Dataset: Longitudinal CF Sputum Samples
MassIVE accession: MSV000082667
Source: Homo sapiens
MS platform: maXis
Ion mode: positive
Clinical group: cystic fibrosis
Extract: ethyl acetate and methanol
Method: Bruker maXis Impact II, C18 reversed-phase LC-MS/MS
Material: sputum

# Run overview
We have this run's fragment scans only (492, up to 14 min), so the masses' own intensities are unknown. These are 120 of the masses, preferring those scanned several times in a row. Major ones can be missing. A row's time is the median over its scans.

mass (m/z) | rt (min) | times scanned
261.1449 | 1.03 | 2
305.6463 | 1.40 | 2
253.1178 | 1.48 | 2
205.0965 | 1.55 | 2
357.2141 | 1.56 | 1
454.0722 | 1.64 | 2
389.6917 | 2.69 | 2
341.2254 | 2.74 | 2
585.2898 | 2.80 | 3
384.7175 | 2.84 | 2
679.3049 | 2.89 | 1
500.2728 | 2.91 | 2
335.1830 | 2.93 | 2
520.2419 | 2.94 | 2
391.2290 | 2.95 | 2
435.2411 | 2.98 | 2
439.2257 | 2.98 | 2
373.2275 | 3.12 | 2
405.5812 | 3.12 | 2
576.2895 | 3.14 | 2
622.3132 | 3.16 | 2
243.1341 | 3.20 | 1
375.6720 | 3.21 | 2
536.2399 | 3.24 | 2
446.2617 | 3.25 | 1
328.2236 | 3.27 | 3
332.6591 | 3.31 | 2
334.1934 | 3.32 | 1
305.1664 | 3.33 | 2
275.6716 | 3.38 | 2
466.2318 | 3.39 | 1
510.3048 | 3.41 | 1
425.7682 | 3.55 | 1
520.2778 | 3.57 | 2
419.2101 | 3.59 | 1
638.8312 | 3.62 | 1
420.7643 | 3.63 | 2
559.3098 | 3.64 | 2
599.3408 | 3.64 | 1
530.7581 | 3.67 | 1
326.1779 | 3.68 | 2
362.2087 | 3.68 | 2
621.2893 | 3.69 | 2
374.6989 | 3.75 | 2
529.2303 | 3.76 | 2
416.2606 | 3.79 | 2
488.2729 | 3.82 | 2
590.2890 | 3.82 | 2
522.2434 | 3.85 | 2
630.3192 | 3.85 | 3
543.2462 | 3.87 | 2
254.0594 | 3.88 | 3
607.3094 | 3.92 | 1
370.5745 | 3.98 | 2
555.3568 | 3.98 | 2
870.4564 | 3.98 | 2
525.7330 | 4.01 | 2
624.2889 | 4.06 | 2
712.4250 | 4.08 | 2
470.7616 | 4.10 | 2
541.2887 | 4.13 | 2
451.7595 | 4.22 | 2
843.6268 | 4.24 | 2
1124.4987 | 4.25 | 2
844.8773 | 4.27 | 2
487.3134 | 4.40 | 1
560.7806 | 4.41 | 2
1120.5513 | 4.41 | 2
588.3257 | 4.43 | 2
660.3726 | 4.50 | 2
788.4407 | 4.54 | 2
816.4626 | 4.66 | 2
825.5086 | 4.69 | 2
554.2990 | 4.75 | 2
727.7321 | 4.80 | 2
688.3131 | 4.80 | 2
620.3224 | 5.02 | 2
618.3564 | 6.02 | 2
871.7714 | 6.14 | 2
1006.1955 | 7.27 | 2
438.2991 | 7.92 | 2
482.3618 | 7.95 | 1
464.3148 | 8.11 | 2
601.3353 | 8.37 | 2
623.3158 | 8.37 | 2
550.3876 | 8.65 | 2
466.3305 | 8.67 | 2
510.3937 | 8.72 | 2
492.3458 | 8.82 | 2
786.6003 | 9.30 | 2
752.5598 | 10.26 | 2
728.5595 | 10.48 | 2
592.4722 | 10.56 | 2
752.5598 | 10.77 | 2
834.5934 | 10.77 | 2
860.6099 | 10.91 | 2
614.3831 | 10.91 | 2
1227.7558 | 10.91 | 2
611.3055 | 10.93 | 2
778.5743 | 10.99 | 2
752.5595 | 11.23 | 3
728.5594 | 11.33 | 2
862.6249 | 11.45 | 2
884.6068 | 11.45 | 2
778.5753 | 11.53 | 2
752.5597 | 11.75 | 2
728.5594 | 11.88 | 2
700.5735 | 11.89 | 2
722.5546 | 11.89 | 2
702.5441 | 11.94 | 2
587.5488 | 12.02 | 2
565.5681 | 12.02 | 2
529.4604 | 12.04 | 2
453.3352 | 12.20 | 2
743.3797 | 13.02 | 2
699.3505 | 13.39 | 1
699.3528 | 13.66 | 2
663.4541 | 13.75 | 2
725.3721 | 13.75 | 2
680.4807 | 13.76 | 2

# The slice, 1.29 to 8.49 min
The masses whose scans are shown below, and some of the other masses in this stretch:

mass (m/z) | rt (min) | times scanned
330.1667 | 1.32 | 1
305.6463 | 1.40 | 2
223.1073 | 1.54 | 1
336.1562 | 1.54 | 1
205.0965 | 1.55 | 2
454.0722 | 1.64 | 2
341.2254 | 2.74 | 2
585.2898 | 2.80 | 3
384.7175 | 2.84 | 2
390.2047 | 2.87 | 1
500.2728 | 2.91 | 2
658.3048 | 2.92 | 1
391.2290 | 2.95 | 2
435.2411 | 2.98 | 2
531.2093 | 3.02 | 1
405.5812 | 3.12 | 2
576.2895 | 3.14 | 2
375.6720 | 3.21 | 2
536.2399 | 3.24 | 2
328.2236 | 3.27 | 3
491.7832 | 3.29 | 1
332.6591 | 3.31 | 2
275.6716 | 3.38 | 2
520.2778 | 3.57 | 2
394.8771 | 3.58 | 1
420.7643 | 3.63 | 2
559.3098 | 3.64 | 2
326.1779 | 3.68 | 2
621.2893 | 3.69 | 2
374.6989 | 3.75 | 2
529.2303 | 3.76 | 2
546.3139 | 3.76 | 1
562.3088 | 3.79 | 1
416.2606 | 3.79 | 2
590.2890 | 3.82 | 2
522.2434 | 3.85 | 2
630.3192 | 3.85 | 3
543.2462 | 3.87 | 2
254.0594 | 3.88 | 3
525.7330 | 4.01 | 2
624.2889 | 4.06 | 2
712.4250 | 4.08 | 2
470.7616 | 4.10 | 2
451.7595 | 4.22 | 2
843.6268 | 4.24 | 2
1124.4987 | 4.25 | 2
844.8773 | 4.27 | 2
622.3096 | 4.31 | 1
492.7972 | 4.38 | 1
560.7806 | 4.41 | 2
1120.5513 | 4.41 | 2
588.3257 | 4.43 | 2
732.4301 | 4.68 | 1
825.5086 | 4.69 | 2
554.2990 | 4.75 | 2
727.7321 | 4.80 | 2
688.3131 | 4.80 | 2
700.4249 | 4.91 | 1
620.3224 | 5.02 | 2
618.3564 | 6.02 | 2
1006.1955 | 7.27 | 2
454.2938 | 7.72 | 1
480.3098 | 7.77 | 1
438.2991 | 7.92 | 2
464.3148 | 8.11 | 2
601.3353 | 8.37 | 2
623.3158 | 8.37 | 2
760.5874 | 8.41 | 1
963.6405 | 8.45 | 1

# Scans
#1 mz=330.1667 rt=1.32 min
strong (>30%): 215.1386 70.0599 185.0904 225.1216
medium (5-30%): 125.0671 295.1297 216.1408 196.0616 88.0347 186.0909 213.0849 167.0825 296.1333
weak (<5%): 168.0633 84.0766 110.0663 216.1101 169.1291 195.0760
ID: Ion formula probably C14H24N3O6+. Another ion of the same compound would help confirm this.

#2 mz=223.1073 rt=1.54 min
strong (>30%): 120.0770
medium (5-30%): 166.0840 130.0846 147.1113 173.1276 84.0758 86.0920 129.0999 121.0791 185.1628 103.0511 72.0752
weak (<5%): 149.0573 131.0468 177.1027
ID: Ion formula C11H15N2O3+; adduct and structure open. This scan alone may not settle the call. Much of the strong signal is not assigned to this ion.

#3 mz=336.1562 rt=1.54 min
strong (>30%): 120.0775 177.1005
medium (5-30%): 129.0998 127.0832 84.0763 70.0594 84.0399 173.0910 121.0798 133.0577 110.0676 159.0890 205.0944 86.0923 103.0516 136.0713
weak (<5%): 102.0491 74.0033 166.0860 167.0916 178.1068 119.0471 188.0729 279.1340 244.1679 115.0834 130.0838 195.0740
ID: Ion formula probably C16H22N3O5+.

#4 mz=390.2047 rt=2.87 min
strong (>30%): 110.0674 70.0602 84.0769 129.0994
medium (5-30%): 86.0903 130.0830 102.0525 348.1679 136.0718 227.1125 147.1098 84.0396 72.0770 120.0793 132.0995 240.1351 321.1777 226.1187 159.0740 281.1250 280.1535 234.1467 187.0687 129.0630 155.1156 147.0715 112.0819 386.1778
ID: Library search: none. No confident formula.

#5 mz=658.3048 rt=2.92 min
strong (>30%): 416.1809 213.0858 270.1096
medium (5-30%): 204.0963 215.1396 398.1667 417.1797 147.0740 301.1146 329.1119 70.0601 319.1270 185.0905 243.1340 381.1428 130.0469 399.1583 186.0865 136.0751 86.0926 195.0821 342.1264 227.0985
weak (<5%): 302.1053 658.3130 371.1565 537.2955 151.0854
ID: Tentatively CC(C)CC(NC(=O)C(N)CCC(=O)O)C(=O)N1CCCC1C(=O)NC(CC(=O)O)C(=O)NCC(=O)NC(CCC(N)=O)C(=O)O or a related isomer (C27H43N7O12, [M+H]+). Confidence 0.51.
Assigned peaks:
- 136.0751 C8H10NO+
- 185.0905 C6H11N5O2+•
- 186.0865 C7H12N3O3+
- 215.1396 C10H19N2O3+
- 227.0985 C5H15N4O6+
- 270.1096 C12H12N7O+
- 301.1146 C11H17N4O6+
- 329.1119 C17H17N2O5+
- 371.1565 C15H23N4O7+
- 416.1809 C21H26N3O6+
Possible structures for C27H43N7O12 [M+H]+ (probability):
- CC(C)CC(NC(=O)C(N)CCC(=O)O)C(=O)N1CCCC1C(=O)NC(CC(=O)O)C(=O)NCC(=O)NC(CCC(N)=O)C(=O)O, p=13%
- CCC(C)C(NC(=O)C(N)CCC(=O)O)C(=O)N1CCCC1C(=O)NC(CC(=O)O)C(=O)NCC(=O)NC(CCC(N)=O)C(=O)O (in silico), p=6%
- other, p=81%

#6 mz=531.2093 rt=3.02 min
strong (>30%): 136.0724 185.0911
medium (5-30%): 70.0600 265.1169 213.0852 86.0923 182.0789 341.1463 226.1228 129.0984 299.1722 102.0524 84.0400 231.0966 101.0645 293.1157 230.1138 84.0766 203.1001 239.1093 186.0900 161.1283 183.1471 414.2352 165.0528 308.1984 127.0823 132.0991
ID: Ion formula probably C25H31N4O9+. Confidence 0.54.
Assigned peaks:
- 136.0724 C3H10N3O3+
- 161.1283 C7H17N2O2+
- 185.0911 C8H13N2O3+
- 226.1228 C15H16NO+
- 230.1138 C9H16N3O4+
- 231.0966 C9H15N2O5+
- 265.1169 C13H17N2O4+

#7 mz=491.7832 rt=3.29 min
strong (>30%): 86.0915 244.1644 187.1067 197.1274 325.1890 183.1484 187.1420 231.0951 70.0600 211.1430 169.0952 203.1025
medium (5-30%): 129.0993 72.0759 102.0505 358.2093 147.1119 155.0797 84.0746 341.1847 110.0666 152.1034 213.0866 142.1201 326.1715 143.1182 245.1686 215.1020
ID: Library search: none. No confident formula. Fragments with one fitting formula: 147.1119 C6H15N2O2+, 143.1182 C7H15N2O+.

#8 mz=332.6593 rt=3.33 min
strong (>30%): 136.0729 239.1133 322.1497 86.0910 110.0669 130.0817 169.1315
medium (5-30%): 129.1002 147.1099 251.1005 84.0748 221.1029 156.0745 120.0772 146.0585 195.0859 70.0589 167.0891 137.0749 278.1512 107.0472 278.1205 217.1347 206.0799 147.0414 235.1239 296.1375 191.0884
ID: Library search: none. No confident formula.

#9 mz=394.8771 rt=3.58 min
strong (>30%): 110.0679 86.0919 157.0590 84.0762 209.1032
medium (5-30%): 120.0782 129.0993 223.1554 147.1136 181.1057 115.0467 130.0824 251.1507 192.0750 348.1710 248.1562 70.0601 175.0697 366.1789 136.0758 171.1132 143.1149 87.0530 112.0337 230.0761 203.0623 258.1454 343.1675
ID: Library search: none. No confident formula. Fragments with one fitting formula: 136.0758 C8H10NO+.

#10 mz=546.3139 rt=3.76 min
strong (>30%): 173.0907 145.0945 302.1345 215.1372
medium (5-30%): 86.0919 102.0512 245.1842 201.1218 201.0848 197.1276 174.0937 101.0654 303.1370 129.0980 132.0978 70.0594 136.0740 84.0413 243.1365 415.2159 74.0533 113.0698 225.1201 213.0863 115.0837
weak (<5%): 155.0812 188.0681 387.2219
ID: Ion formula probably C24H44N5O9+. Confidence 0.65.
Assigned peaks:
- 155.0812 C7H11N2O2+
- 197.1276 C10H17N2O2+
- 201.0848 C6H11N5O3+•
- 213.0863 C9H13N2O4+
- 302.1345 C12H20N3O6+
- 387.2219 C17H31N4O6+

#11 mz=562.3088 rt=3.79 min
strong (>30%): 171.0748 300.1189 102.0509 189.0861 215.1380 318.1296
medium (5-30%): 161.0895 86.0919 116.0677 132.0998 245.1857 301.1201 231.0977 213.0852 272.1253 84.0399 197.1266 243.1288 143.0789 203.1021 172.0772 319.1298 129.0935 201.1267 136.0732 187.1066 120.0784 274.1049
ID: Ion C24H44N5O10+, likely [M+H]+ of C24H43N5O10; structure open. Confidence 0.71.
Assigned peaks:
- 171.0748 C5H9N5O2+•
- 187.1066 C8H15N2O3+
- 189.0861 C7H13N2O4+
- 197.1266 C8H15N5O+•
- 201.1267 C14H17O+
- 203.1021 C8H15N2O4+
- 213.0852 C7H11N5O3+•
- 215.1380 C10H19N2O3+
- 231.0977 C9H15N2O5+
- 243.1288 C6H19N4O6+
- 245.1857 C12H25N2O3+
- 300.1189 C12H18N3O6+
- 318.1296 C12H20N3O7+

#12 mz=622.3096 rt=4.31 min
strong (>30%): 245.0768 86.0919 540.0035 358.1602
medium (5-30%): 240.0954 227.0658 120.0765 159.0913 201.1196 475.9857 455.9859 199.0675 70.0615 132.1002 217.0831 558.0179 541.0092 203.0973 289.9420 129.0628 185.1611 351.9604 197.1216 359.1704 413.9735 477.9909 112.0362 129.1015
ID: Ion C29H44N5O10+, likely [M+H]+ of C29H43N5O10; structure open. Confidence 0.72.
Assigned peaks:
- 159.0913 C10H11N2+
- 227.0658 C9H11N2O5+
- 245.0768 C9H13N2O6+
- 358.1602 C15H24N3O7+

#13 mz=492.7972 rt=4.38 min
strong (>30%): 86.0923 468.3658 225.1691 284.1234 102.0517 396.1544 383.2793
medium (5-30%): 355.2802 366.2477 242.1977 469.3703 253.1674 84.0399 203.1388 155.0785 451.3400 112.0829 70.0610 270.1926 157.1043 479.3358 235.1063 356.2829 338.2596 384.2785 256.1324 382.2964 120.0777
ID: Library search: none. No confident formula.

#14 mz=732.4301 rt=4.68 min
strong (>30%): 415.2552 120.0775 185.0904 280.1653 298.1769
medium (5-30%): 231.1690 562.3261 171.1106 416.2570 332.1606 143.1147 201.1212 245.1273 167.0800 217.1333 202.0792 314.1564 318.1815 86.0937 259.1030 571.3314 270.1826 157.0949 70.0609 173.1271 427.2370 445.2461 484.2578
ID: Ion C36H58N7O9+, likely [M+H]+ of C36H57N7O9; structure open. Confidence 0.90.
Assigned peaks:
- 167.0800 C6H9N5O+•
- 185.0904 C6H11N5O2+•
- 217.1333 C13H17N2O+
- 245.1273 C14H17N2O2+
- 280.1653 C14H22N3O3+
- 318.1815 C17H24N3O3+
- 415.2552 C19H35N4O6+
- 562.3261 C33H44N3O5+
- 571.3314 C27H47N4O9+

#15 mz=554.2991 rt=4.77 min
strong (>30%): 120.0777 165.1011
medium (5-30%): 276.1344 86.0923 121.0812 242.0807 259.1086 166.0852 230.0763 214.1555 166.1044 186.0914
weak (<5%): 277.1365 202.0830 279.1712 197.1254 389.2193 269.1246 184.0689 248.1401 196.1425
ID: Ion C29H40N5O6+, likely [M+H]+ of C29H39N5O6; structure open. Confidence 0.97. Class: Polypeptides.
Assigned peaks:
- 166.0852 C9H12NO2+
- 186.0914 C12H12NO+
- 214.1555 C10H20N3O2+
- 230.0763 C8H12N3O5+
- 242.0807 C14H12NO3+
- 259.1086 C14H15N2O3+
- 276.1344 C14H18N3O3+
- 279.1712 C15H23N2O3+
Possible structures for C29H39N5O6 [M+H]+ (probability):
- CC(C)CC(NC(=O)C(CCC(N)=O)NC(=O)C(N)Cc1ccccc1)C(=O)NC(Cc1ccccc1)C(=O)O (in silico), p=11%
- CCC(C)C(NC(=O)C(CCC(N)=O)NC(=O)C(N)Cc1ccccc1)C(=O)NC(Cc1ccccc1)C(=O)O (in silico), p=6%
- other, p=83%

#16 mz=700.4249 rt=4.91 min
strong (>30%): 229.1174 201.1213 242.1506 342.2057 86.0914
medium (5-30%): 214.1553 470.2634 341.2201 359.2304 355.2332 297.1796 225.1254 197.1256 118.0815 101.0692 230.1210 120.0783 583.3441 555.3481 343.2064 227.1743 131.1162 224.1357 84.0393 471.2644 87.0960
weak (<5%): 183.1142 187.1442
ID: Ion C32H58N7O10+, likely [M+H]+ of C32H57N7O10; structure open. Confidence 0.91. Class: Carboxylic acids and derivatives.
Assigned peaks:
- 187.1442 C9H19N2O2+
- 214.1553 C10H20N3O2+
- 224.1357 C6H18N5O4+
- 227.1743 C12H23N2O2+
- 229.1174 C10H17N2O4+
- 242.1506 C11H20N3O3+
- 297.1796 C15H25N2O4+
- 342.2057 C21H28NO3+
- 470.2634 C23H38N2O8+•
- 555.3481 C26H47N6O7+
- 583.3441 C27H47N6O8+

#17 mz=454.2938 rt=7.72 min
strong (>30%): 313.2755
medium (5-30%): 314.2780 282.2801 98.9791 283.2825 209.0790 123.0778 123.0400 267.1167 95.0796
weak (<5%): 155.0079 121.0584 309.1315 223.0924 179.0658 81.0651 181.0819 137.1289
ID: Level 3: LPE 16:0 | C21H44NO7P | [M+H]+.
Assigned peaks:
- 282.2801 C18H36NO+

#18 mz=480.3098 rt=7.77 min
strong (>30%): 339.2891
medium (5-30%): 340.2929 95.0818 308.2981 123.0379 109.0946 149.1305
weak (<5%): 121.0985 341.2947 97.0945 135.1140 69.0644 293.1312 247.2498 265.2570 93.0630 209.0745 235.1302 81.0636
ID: Level 3: LPE 18:1 | C23H46NO7P | [M+H]+.
Assigned peaks:
- 339.2891 C21H39O3+

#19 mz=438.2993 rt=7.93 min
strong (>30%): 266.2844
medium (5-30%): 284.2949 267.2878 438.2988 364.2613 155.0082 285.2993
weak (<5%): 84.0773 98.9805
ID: C21H44NO6P, seen as [M+H]+: LPE O-16:1.
Assigned peaks:
- 266.2844 C18H36N+
- 284.2949 C18H38NO+
- 364.2613 C18H39NO4P+
- 438.2988 precursor

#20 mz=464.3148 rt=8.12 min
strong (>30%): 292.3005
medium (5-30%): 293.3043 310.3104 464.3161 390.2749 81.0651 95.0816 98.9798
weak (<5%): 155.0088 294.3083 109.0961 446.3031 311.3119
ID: LPE O-18:2, C23H46NO6P, [M+H]+ (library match).
Assigned peaks:
- 292.3005 C20H38N+
- 310.3104 C20H40NO+
- 390.2749 C20H41NO4P+
- 446.3031 C23H45NO5P+
- 464.3161 precursor

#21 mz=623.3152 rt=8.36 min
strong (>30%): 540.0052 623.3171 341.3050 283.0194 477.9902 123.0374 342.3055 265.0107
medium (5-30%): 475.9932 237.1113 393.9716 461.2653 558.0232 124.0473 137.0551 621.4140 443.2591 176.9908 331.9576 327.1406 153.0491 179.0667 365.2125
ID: Ion formula probably C27H53NaO12P+. This scan alone may not settle the call.

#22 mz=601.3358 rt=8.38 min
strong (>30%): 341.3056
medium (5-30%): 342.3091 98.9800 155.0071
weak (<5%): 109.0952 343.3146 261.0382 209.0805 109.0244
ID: Tentatively the lipid LPI 18:0 (C27H53O12P, [M+H]+). Another ion of the same compound would help confirm this. Confidence 0.65.
Assigned peaks:
- 341.3056 C21H41O3+

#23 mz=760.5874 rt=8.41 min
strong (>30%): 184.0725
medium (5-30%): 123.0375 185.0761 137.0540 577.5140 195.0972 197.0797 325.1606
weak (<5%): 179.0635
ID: Lipid: PC 34:1 (C42H82NO8P, [M+H]+).
Assigned peaks:
- 184.0725 C5H15NO4P+
- 197.0797 C10H13O4+

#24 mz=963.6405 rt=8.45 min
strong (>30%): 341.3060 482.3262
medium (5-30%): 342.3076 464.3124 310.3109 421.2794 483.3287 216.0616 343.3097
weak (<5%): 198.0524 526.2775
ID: Ion formula C46H97N2O14P2+; adduct and structure open. Confidence 0.95. Class: Glycerophospholipids.
Assigned peaks:
- 310.3109 C20H40NO+
- 464.3124 C23H47NO6P+
- 482.3262 C30H44NO4+

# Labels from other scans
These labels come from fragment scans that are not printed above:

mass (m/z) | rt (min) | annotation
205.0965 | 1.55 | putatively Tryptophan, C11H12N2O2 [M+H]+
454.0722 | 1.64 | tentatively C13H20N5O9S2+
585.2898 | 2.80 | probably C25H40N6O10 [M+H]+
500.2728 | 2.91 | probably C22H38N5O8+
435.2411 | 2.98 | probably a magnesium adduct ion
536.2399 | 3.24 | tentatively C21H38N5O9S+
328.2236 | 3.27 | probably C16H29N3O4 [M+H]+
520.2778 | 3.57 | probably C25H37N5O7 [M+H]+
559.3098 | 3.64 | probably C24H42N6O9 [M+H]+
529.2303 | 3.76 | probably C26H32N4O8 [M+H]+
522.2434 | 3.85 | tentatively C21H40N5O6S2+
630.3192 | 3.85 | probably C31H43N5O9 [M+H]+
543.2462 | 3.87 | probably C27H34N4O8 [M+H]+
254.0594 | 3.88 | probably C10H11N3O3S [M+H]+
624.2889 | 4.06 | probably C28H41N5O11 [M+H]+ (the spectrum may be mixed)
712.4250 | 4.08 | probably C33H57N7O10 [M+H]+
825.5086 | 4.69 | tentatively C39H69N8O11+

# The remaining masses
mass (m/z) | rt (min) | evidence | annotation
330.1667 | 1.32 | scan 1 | tentatively C14H24N3O6+
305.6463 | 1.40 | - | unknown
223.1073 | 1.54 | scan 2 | probably C11H15N2O3+ (the spectrum may be mixed)
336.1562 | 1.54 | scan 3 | tentatively C16H22N3O5+
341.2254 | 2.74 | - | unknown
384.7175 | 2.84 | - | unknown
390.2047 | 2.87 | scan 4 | unknown
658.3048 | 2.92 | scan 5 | tentatively CC(C)CC(NC(=O)C(N)CCC(=O)O)C(=O)N1CCCC1C(=O)NC(CC(=O)O)C(=O)NCC(=O)NC(CCC(N)=O)C(=O)O or an isomer, C27H43N7O12 [M+H]+
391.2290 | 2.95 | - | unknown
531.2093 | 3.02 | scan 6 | tentatively C25H31N4O9+
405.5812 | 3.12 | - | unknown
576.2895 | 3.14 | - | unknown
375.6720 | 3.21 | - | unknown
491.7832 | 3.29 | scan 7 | unknown
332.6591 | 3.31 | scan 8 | unknown
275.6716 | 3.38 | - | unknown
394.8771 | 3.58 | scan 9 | unknown
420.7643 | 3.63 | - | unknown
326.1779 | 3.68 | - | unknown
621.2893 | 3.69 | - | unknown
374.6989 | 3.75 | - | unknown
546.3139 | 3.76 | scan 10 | tentatively C24H44N5O9+
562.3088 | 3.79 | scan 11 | probably C24H43N5O10 [M+H]+
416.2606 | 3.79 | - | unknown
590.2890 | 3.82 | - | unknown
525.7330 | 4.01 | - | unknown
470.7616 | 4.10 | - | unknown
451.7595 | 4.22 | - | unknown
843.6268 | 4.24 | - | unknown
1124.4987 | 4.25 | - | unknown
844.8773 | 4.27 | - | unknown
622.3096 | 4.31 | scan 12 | probably C29H43N5O10 [M+H]+
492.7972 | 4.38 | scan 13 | unknown
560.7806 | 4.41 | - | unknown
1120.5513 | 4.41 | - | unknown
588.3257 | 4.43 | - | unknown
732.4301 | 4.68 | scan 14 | probably C36H57N7O9 [M+H]+
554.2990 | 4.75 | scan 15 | probably C29H39N5O6 [M+H]+
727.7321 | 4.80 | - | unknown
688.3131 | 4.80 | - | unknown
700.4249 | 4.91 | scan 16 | probably C32H57N7O10 [M+H]+
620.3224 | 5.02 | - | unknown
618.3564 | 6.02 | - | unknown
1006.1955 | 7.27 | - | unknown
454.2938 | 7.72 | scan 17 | LPE 16:0, C21H44NO7P [M+H]+
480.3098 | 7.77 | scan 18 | LPE 18:1, C23H46NO7P [M+H]+
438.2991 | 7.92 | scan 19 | putatively LPE O-16:1, C21H44NO6P [M+H]+
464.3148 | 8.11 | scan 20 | putatively LPE O-18:2, C23H46NO6P [M+H]+
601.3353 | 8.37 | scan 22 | tentatively LPI 18:0, C27H53O12P [M+H]+
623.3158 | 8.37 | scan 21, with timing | probably [M+Na]+ of the molecule that gives 601.3353 (tentatively LPI 18:0)
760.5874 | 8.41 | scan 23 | PC 34:1, C42H82NO8P [M+H]+
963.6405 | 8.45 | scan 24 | C46H97N2O14P2+

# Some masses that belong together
- At 8.37 min, 2 masses probably come from one molecule, tentatively LPI 18:0 (C27H53O12P): 601.3353 [M+H]+ and 623.3158 [M+Na]+.